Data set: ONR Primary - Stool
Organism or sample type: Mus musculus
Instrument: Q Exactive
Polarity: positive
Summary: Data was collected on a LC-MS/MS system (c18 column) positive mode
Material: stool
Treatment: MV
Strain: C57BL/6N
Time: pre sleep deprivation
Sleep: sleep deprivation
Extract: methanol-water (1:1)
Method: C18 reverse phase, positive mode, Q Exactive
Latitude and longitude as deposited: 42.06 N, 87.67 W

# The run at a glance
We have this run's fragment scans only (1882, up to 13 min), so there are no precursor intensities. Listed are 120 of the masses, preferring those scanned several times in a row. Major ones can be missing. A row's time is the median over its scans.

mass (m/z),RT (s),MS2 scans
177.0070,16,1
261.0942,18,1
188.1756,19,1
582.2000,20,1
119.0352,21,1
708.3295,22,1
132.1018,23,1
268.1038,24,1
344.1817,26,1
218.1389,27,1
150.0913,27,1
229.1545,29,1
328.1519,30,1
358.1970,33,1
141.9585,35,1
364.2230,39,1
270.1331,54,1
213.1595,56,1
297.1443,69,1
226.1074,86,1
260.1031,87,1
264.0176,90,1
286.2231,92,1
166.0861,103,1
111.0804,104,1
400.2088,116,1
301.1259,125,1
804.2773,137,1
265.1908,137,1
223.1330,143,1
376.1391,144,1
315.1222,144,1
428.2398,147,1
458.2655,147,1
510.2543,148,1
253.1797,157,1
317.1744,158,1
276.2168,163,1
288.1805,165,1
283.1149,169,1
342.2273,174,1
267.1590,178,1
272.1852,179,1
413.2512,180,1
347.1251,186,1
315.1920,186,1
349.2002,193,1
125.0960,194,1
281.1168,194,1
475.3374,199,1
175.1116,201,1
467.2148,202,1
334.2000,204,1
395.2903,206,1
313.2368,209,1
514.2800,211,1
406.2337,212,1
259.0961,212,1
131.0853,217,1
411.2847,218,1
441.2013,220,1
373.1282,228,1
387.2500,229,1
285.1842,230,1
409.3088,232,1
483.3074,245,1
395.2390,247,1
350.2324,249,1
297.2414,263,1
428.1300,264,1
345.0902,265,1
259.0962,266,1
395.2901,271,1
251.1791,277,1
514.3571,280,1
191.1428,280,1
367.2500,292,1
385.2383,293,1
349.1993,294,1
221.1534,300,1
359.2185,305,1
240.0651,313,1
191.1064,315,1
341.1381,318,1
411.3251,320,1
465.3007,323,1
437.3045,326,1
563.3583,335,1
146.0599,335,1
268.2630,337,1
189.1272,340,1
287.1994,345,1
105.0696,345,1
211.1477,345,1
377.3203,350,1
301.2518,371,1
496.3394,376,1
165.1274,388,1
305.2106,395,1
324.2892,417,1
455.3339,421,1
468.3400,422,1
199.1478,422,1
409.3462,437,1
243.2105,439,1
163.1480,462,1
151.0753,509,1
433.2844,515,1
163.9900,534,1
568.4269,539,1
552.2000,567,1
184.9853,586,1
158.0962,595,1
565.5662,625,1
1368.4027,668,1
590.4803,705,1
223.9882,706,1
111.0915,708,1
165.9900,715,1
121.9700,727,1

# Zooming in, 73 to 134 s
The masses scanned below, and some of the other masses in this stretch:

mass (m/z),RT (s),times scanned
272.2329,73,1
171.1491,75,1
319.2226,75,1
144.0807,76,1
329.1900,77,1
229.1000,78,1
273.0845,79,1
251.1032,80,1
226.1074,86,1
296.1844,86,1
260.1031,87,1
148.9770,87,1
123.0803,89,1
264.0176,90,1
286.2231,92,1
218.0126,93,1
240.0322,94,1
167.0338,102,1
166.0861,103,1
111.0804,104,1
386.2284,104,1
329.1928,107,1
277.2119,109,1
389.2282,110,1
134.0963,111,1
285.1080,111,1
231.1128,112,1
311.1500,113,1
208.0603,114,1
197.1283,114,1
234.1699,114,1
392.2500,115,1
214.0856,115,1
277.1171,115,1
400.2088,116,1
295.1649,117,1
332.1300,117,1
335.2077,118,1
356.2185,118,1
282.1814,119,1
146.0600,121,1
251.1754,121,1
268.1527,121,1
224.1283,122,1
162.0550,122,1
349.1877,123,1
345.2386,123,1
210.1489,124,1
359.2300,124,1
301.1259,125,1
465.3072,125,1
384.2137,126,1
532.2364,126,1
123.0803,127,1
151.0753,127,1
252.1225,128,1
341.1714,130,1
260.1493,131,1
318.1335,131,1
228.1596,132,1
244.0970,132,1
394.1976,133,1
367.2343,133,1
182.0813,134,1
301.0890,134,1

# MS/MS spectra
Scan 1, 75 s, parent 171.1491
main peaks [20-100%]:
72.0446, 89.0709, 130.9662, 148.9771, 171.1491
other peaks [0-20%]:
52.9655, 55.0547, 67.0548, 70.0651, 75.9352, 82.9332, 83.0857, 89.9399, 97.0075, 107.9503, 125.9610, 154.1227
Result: [M+H]+ of C9H18N2O; best candidate, uncertain: 3-Cyclohexyl-1,1-dimethylurea, CN(C)C(=O)NC1CCCCC1. Confidence 0.59.
Peaks:
  55.0547 C4H7+
  70.0651 C4H8N+
  72.0446 C3H6NO+ (C6H13N lost)
  83.0857 C6H11+ (C3H8N2O lost)
  89.0709 C3H9N2O+ (C6H10 lost)
  154.1227 C9H16NO+ (NH3 lost)
  171.1491 precursor
Ranked candidates for C9H18N2O [M+H]+:
  3-Cyclohexyl-1,1-dimethylurea, CN(C)C(=O)NC1CCCCC1 0.59
  something else 0.41

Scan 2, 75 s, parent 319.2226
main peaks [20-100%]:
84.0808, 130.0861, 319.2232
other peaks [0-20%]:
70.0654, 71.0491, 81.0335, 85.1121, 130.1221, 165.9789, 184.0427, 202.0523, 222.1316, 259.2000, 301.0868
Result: Likely formula C15H30N2O5 ([M+H]+, ion C15H31N2O5+). Confidence 0.89. Likely class: Carboxylic acids and derivatives.
Peaks:
  70.0654 C4H8N+
  71.0491 C4H7O+
  81.0335 C5H5O+
  84.0808 C5H10N+
  130.0861 C6H12NO2+
  130.1221 C7H16NO+
  319.2232 precursor
Ranked candidates for C15H30N2O5 [M+H]+:
  Pegvaliase, COCCOCCCCCC(=O)NCCCCC(N)C(=O)O 0.35
  something else 0.65

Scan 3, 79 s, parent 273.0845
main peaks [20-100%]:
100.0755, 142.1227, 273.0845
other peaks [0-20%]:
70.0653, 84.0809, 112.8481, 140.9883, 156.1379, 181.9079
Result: Ion formula C12H14N2NaO4+; adduct and structure open. This ion alone may not settle the call. Confidence 0.93.
Peaks:
  70.0653 C4H8N+
  84.0809 C5H10N+
  100.0755 C5H10NO+
  273.0845 precursor

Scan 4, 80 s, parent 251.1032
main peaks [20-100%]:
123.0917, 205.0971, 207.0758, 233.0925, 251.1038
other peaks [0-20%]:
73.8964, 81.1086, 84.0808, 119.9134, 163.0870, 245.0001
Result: Ion formula C12H15N2O4+; adduct and structure open. Confidence 0.99.
Peaks:
  84.0808 C5H10N+
  123.0917 C7H11N2+
  163.0870 C9H11N2O+ (C3H4O3 lost)
  205.0971 C11H13N2O2+ (CH2O2 lost)
  207.0758 C10H11N2O3+ (C2H4O lost)
  233.0925 C12H13N2O3+ (H2O lost)
  251.1038 precursor

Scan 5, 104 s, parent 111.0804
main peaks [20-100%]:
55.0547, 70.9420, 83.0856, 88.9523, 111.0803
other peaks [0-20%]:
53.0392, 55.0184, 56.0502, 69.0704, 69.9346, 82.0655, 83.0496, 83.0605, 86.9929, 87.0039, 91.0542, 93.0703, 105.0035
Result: Ion formula C7H11O+; adduct and structure open. Confidence 1.00.
Peaks:
  53.0392 C4H5+ (C3H6O lost)
  55.0184 C3H3O+ (C4H8 lost)
  55.0547 C4H7+ (C3H4O lost)
  69.0704 C5H9+ (C2H2O lost)
  83.0496 C5H7O+ (C2H4 lost)
  83.0856 C6H11+ (CO lost)
  93.0703 C7H9+ (H2O lost)
  111.0803 precursor

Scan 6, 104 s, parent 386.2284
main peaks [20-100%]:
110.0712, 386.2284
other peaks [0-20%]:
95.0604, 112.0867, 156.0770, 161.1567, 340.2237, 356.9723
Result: Ion formula probably C18H32N3O6+. Confidence 0.89.
Peaks:
  95.0604 C5H7N2+
  110.0712 C5H8N3+
  112.0867 C5H10N3+
  156.0770 C6H10N3O2+
  340.2237 C17H30N3O4+ (CH2O2 lost)
  386.2284 precursor

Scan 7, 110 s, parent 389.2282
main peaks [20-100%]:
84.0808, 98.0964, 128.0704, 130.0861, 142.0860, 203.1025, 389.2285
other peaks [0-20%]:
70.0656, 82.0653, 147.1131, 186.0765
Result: Likely formula C18H32N2O7 ([M+H]+, ion C18H33N2O7+). Confidence 0.95. Likely class: Carboxylic acids and derivatives.
Peaks:
  70.0656 C4H8N+
  82.0653 C5H8N+
  84.0808 C5H10N+
  98.0964 C6H12N+
  128.0704 C6H10NO2+
  130.0861 C6H12NO2+
  142.0860 C7H12NO2+
  147.1131 C6H15N2O2+
  186.0765 C8H12NO4+
  203.1025 C8H15N2O4+
  389.2285 precursor

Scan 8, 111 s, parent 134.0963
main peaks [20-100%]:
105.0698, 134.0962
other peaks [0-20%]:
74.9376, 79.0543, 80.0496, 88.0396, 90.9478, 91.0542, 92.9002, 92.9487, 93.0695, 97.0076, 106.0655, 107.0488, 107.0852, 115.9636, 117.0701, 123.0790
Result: Ion formula C9H12N+; adduct and structure open. Possibly formed in the source. Confidence 1.00.
Peaks:
  79.0543 C6H7+ (C3H5N lost)
  80.0496 C5H6N+ (C4H6 lost)
  91.0542 C7H7+ (C2H5N lost)
  93.0695 C7H9+ (C2H3N lost)
  105.0698 C8H9+ (CH3N lost)
  106.0655 C7H8N+ (C2H4 lost)
  107.0852 C8H11+ (HCN lost)
  117.0701 C9H9+ (NH3 lost)
  134.0962 precursor

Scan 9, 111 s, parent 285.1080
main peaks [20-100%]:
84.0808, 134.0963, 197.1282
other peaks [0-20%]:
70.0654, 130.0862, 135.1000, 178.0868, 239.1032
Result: C12H17N2O6+ fits the precursor's mass; [M+H]+ of C12H16N2O6. Structure not assigned.
Peaks:
  84.0808 C5H10N+
  130.0862 C6H12NO2+
  134.0963 C9H12N+
  178.0868 C10H12NO2+
  197.1282 C10H17N2O2+ (C2O4 lost)

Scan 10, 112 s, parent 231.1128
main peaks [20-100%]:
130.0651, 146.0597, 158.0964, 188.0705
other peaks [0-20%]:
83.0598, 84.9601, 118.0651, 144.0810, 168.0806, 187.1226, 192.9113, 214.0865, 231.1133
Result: C13H14N2O2, seen as [M+H]+. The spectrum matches Tetrahydroharman-3-carboxylic acid, CC1NC(C(=O)O)Cc2c1[nH]c1ccccc21 (MSI level 2).
Peaks:
  118.0651 C8H8N+
  130.0651 C9H8N+ indolylmethyl (quinolinium)
  144.0810 C10H10N+ (C3H5NO2 lost)
  146.0597 C9H8NO+ (C4H7NO lost)
  158.0964 C11H12N+ (C2H3NO2 lost)
  168.0806 C12H10N+ (CH5NO2 lost)
  187.1226 C12H15N2+ (CO2 lost)
  188.0705 C11H10NO2+ (C2H5N lost)
  214.0865 C13H12NO2+ (NH3 lost)
  231.1133 precursor

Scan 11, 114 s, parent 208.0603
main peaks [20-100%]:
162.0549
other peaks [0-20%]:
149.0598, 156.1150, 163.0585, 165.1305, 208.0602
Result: Likely formula C10H9NO4 ([M+H]+, ion C10H10NO4+). Confidence 0.91.
Peaks:
  162.0549 C9H8NO2+ (CH2O2 lost)
  208.0602 precursor

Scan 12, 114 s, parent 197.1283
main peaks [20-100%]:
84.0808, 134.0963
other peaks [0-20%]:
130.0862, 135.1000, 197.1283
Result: Ion formula C10H17N2O2+; adduct and structure open. Confidence 1.00.
Peaks:
  84.0808 C5H10N+
  130.0862 C6H12NO2+ (C4H5N lost)
  134.0963 C9H12N+ (CH5NO2 lost)
  197.1283 precursor

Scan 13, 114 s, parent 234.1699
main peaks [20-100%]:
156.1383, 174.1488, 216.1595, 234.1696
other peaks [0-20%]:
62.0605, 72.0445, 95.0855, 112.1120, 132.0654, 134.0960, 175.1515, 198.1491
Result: Likely formula C11H23NO4 ([M+H]+, ion C11H24NO4+). Confidence 0.99.
Peaks:
  62.0605 C2H8NO+
  72.0445 C3H6NO+
  95.0855 C7H11+
  112.1120 C7H14N+
  132.0654 C5H10NO3+
  134.0960 C9H12N+
  156.1383 C9H18NO+ (C2H6O3 lost)
  174.1488 C9H20NO2+ (C2H4O2 lost)
  198.1491 C11H20NO2+ (2 H2O lost)
  216.1595 C11H22NO3+ (H2O lost)
  234.1696 precursor
Ranked candidates for C11H23NO4 [M+H]+:
  CCCCCC(O)C(CC(=O)O)NCCO (in silico) 0.10
  something else 0.90

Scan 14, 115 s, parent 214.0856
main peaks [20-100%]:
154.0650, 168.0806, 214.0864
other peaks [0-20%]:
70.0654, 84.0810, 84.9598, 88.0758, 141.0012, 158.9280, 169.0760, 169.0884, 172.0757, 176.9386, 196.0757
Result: Appears at about the same time as scan 10, and the two masses fit one molecule, C13H14N2O2, as [M+H]+ there and [M+H-NH3]+ here. That would make the ion C13H12NO2+.
Peaks:
  154.0650 C11H8N+ (C2H4O2 lost)
  168.0806 C12H10N+ (CH2O2 lost)
  196.0757 C13H10NO+ (H2O lost)
  214.0864 precursor

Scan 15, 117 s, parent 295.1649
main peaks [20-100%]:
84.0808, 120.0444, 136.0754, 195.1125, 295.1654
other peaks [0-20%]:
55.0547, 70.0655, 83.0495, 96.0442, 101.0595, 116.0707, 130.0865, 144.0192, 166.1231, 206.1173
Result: Likely formula C15H22N2O4 ([M+H]+, ion C15H23N2O4+). Confidence 0.70. Likely class: Carboxylic acids and derivatives.
Peaks:
  55.0547 C4H7+
  70.0655 C4H8N+
  83.0495 C5H7O+
  84.0808 C5H10N+
  96.0442 C5H6NO+
  101.0595 C5H9O2+
  116.0707 C5H10NO2+
  120.0444 C7H6NO+
  130.0865 C6H12NO2+
  136.0754 C8H10NO+
  166.1231 C10H16NO+
  195.1125 C10H15N2O2+
  206.1173 C12H16NO2+ (C3H7NO2 lost)
  295.1654 precursor
Ranked candidates for C15H22N2O4 [M+H]+:
  2-(6-aminohexanoylamino)-3-(4-hydroxyphenyl)propanoic acid, NCCCCCC(=O)NC(Cc1ccc(O)cc1)C(=O)O 0.12
  something else 0.88

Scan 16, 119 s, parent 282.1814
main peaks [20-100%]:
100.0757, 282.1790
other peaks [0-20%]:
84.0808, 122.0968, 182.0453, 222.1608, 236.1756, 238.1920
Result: Ion formula C14H24N3O3+; adduct and structure open. Confidence 0.98.
Peaks:
  84.0808 C5H10N+
  100.0757 C5H10NO+
  122.0968 C8H12N+
  222.1608 C12H20N3O+ (C2H4O2 lost)
  236.1756 C13H22N3O+ (CH2O2 lost)
  238.1920 C13H24N3O+ (CO2 lost)
  282.1790 precursor

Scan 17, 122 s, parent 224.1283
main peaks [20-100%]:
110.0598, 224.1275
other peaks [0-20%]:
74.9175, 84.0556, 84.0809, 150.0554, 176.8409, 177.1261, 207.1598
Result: Ion formula C12H18NO3+; adduct and structure open. Confidence 0.96.
Peaks:
  84.0809 C5H10N+
  110.0598 C6H8NO+
  150.0554 C8H8NO2+ (C4H10O lost)
  224.1275 precursor

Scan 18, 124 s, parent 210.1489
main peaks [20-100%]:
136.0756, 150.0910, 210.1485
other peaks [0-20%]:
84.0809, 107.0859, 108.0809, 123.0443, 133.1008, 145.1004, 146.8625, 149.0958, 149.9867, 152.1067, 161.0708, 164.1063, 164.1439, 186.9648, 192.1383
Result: Ion formula C12H20NO2+; adduct and structure open. Confidence 0.98.
Peaks:
  84.0809 C5H10N+
  107.0859 C8H11+
  108.0809 C7H10N+
  123.0443 C7H7O2+ (C5H13N lost)
  133.1008 C10H13+ (C2H7NO2 lost)
  136.0756 C8H10NO+ (C4H10O lost)
  145.1004 C11H13+
  149.0958 C10H13O+ (C2H7NO lost)
  150.0910 C9H12NO+ (C3H8O lost)
  152.1067 C9H14NO+ (C3H6O lost)
  164.1063 C10H14NO+ (C2H6O lost)
  164.1439 C11H18N+ (CH2O2 lost)
  192.1383 C12H18NO+ (H2O lost)
  210.1485 precursor

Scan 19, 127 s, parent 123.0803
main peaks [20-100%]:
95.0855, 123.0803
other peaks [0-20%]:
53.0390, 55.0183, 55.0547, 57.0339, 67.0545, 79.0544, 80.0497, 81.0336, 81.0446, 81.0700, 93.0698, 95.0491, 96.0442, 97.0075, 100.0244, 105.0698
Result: Ion formula C8H11O+; adduct and structure open. Confidence 1.00.
Peaks:
  55.0183 C3H3O+ (C5H8 lost)
  55.0547 C4H7+ (C4H4O lost)
  57.0339 C3H5O+ (C5H6 lost)
  67.0545 C5H7+ (C3H4O lost)
  79.0544 C6H7+ (C2H4O lost)
  81.0336 C5H5O+ (C3H6 lost)
  81.0700 C6H9+ (C2H2O lost)
  93.0698 C7H9+ (CH2O lost)
  95.0491 C6H7O+ (C2H4 lost)
  95.0855 C7H11+ (CO lost)
  105.0698 C8H9+ (H2O lost)
  123.0803 precursor

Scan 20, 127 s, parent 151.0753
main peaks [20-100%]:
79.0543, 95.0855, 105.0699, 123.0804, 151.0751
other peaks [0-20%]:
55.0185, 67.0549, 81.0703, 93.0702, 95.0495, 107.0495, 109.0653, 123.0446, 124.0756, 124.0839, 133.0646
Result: Ion formula C9H11O2+; adduct and structure open. Confidence 1.00.
Peaks:
  55.0185 C3H3O+ (C6H8O lost)
  67.0549 C5H7+ (C4H4O2 lost)
  79.0543 C6H7+ (C3H4O2 lost)
  81.0703 C6H9+ (C3H2O2 lost)
  93.0702 C7H9+ (C2H2O2 lost)
  95.0495 C6H7O+ (C3H4O lost)
  95.0855 C7H11+ (C2O2 lost)
  105.0699 C8H9+ (CH2O2 lost)
  107.0495 C7H7O+ (C2H4O lost)
  109.0653 C7H9O+ (C2H2O lost)
  123.0446 C7H7O2+ (C2H4 lost)
  123.0804 C8H11O+ (CO lost)
  133.0646 C9H9O+ (H2O lost)
  151.0751 precursor
Ranked candidates for C9H12O3 [M+H-H2O]+:
  4-(cyclopenten-1-yl)-4-oxobutanoic acid, O=C(O)CCC(=O)C1=CCCC1 0.12
  3-(4-oxocyclohex-2-en-1-yl)propanoic acid, O=C(O)CCC1C=CC(=O)CC1 0.08
  something else 0.80

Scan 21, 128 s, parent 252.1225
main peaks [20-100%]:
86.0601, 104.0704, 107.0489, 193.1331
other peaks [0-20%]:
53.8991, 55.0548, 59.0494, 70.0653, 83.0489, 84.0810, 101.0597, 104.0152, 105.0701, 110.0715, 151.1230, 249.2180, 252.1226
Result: Likely formula C13H17NO4 ([M+H]+, ion C13H18NO4+). Confidence 0.94.
Peaks:
  55.0548 C4H7+
  59.0494 C3H7O+
  70.0653 C4H8N+
  83.0489 C5H7O+
  84.0810 C5H10N+
  86.0601 C4H8NO+
  101.0597 C5H9O2+
  104.0704 C4H10NO2+
  105.0701 C8H9+
  107.0489 C7H7O+
  252.1226 precursor
Ranked candidates for C13H17NO4 [M+H]+:
  O=C(O)CCCNC(=O)CCc1ccc(O)cc1 (in silico) 0.21
  something else 0.79

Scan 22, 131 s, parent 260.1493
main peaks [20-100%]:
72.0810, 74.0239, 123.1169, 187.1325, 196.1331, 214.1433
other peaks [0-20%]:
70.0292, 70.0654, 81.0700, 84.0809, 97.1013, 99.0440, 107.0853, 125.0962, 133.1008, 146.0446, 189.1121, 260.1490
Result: Likely formula C12H21NO5 ([M+H]+, ion C12H22NO5+). Confidence 0.97.
Peaks:
  70.0292 C3H4NO+
  70.0654 C4H8N+
  72.0810 C4H10N+
  74.0239 C2H4NO2+
  81.0700 C6H9+
  84.0809 C5H10N+
  97.1013 C7H13+
  99.0440 C5H7O2+
  107.0853 C8H11+
  123.1169 C9H15+
  125.0962 C8H13O+
  133.1008 C10H13+
  146.0446 C5H8NO4+
  187.1325 C10H19O3+ (C2H3NO2 lost)
  189.1121 C9H17O4+ (C3H5NO lost)
  196.1331 C11H18NO2+ (CH2O2 + H2O lost)
  214.1433 C11H20NO3+ (CH2O2 lost)
  260.1490 precursor

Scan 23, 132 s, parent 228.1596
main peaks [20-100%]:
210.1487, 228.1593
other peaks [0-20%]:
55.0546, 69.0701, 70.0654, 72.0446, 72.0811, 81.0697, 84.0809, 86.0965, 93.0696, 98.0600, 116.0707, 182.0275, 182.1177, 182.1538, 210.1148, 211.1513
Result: Ion formula C12H22NO3+; adduct and structure open. Confidence 0.99.
Peaks:
  55.0546 C4H7+
  70.0654 C4H8N+
  81.0697 C6H9+
  84.0809 C5H10N+
  86.0965 C5H12N+
  93.0696 C7H9+
  98.0600 C5H8NO+
  116.0707 C5H10NO2+
  182.1177 C10H16NO2+ (C2H6O lost)
  182.1538 C11H20NO+ (CH2O2 lost)
  210.1487 C12H20NO2+ (H2O lost)
  228.1593 precursor

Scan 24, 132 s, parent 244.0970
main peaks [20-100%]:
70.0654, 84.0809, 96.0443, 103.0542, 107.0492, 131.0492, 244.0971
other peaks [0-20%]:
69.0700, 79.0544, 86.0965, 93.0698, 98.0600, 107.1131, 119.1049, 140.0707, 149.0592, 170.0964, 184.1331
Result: Ion formula C14H14NO3+; adduct and structure open. Confidence 0.94.
Peaks:
  69.0700 C5H9+
  70.0654 C4H8N+
  79.0544 C6H7+
  93.0698 C7H9+
  96.0443 C5H6NO+
  98.0600 C5H8NO+
  103.0542 C8H7+
  107.0492 C7H7O+
  131.0492 C9H7O+
  140.0707 C7H10NO2+
  149.0592 C9H9O2+ (C5H5NO lost)
  170.0964 C12H12N+ (C2H2O3 lost)
  244.0971 precursor

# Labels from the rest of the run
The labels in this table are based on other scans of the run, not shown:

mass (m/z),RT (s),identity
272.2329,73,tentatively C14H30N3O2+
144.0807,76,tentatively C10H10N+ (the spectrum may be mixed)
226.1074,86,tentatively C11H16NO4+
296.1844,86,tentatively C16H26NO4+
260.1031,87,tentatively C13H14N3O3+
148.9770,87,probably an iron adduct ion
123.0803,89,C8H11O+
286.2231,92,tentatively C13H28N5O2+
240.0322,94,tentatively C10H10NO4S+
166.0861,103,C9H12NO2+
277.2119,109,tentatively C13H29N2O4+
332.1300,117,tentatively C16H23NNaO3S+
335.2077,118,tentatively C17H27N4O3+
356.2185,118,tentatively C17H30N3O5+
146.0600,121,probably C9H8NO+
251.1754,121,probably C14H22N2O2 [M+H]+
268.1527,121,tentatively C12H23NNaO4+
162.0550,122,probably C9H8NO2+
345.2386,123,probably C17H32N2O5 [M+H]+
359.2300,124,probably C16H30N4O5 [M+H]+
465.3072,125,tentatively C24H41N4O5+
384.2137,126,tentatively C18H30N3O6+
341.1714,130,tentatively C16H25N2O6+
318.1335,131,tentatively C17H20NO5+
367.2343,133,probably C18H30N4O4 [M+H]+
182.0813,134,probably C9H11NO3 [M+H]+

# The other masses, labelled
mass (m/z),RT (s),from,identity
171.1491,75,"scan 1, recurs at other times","tentatively 3-Cyclohexyl-1,1-dimethylurea, C9H18N2O [M+H]+ (perhaps background, or a peak's tail)"
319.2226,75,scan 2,probably C15H30N2O5 [M+H]+
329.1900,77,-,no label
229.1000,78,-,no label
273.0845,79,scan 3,probably C12H14N2NaO4+
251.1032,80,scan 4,C12H15N2O4+
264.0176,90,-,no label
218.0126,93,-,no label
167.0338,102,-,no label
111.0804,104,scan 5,C7H11O+
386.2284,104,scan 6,tentatively C18H32N3O6+
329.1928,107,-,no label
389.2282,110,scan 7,probably C18H32N2O7 [M+H]+
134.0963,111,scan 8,C9H12N+
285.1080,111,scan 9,probably C12H16N2O6 [M+H]+
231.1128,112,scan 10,"putatively Tetrahydroharman-3-carboxylic acid, C13H14N2O2 [M+H]+"
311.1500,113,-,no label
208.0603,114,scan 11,probably C10H9NO4 [M+H]+
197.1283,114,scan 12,C10H17N2O2+
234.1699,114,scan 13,probably C11H23NO4 [M+H]+
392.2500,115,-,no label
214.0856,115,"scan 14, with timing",probably [M+H-NH3]+ of the molecule that gives 231.1128 (putatively Tetrahydroharman-3-carboxylic acid)
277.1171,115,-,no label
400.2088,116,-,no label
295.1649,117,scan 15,probably C15H22N2O4 [M+H]+
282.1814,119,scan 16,C14H24N3O3+
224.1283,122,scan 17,C12H18NO3+
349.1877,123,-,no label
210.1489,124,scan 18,C12H20NO2+
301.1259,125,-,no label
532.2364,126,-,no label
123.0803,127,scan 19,C8H11O+
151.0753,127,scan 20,C9H11O2+
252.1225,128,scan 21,probably C13H17NO4 [M+H]+
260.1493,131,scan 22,probably C12H21NO5 [M+H]+
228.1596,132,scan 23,C12H22NO3+
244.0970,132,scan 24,C14H14NO3+
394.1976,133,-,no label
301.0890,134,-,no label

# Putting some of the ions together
- At 112 s, 2 masses probably come from one molecule, putatively Tetrahydroharman-3-carboxylic acid (C13H14N2O2): 231.1128 [M+H]+ and 214.0856 [M+H-NH3]+.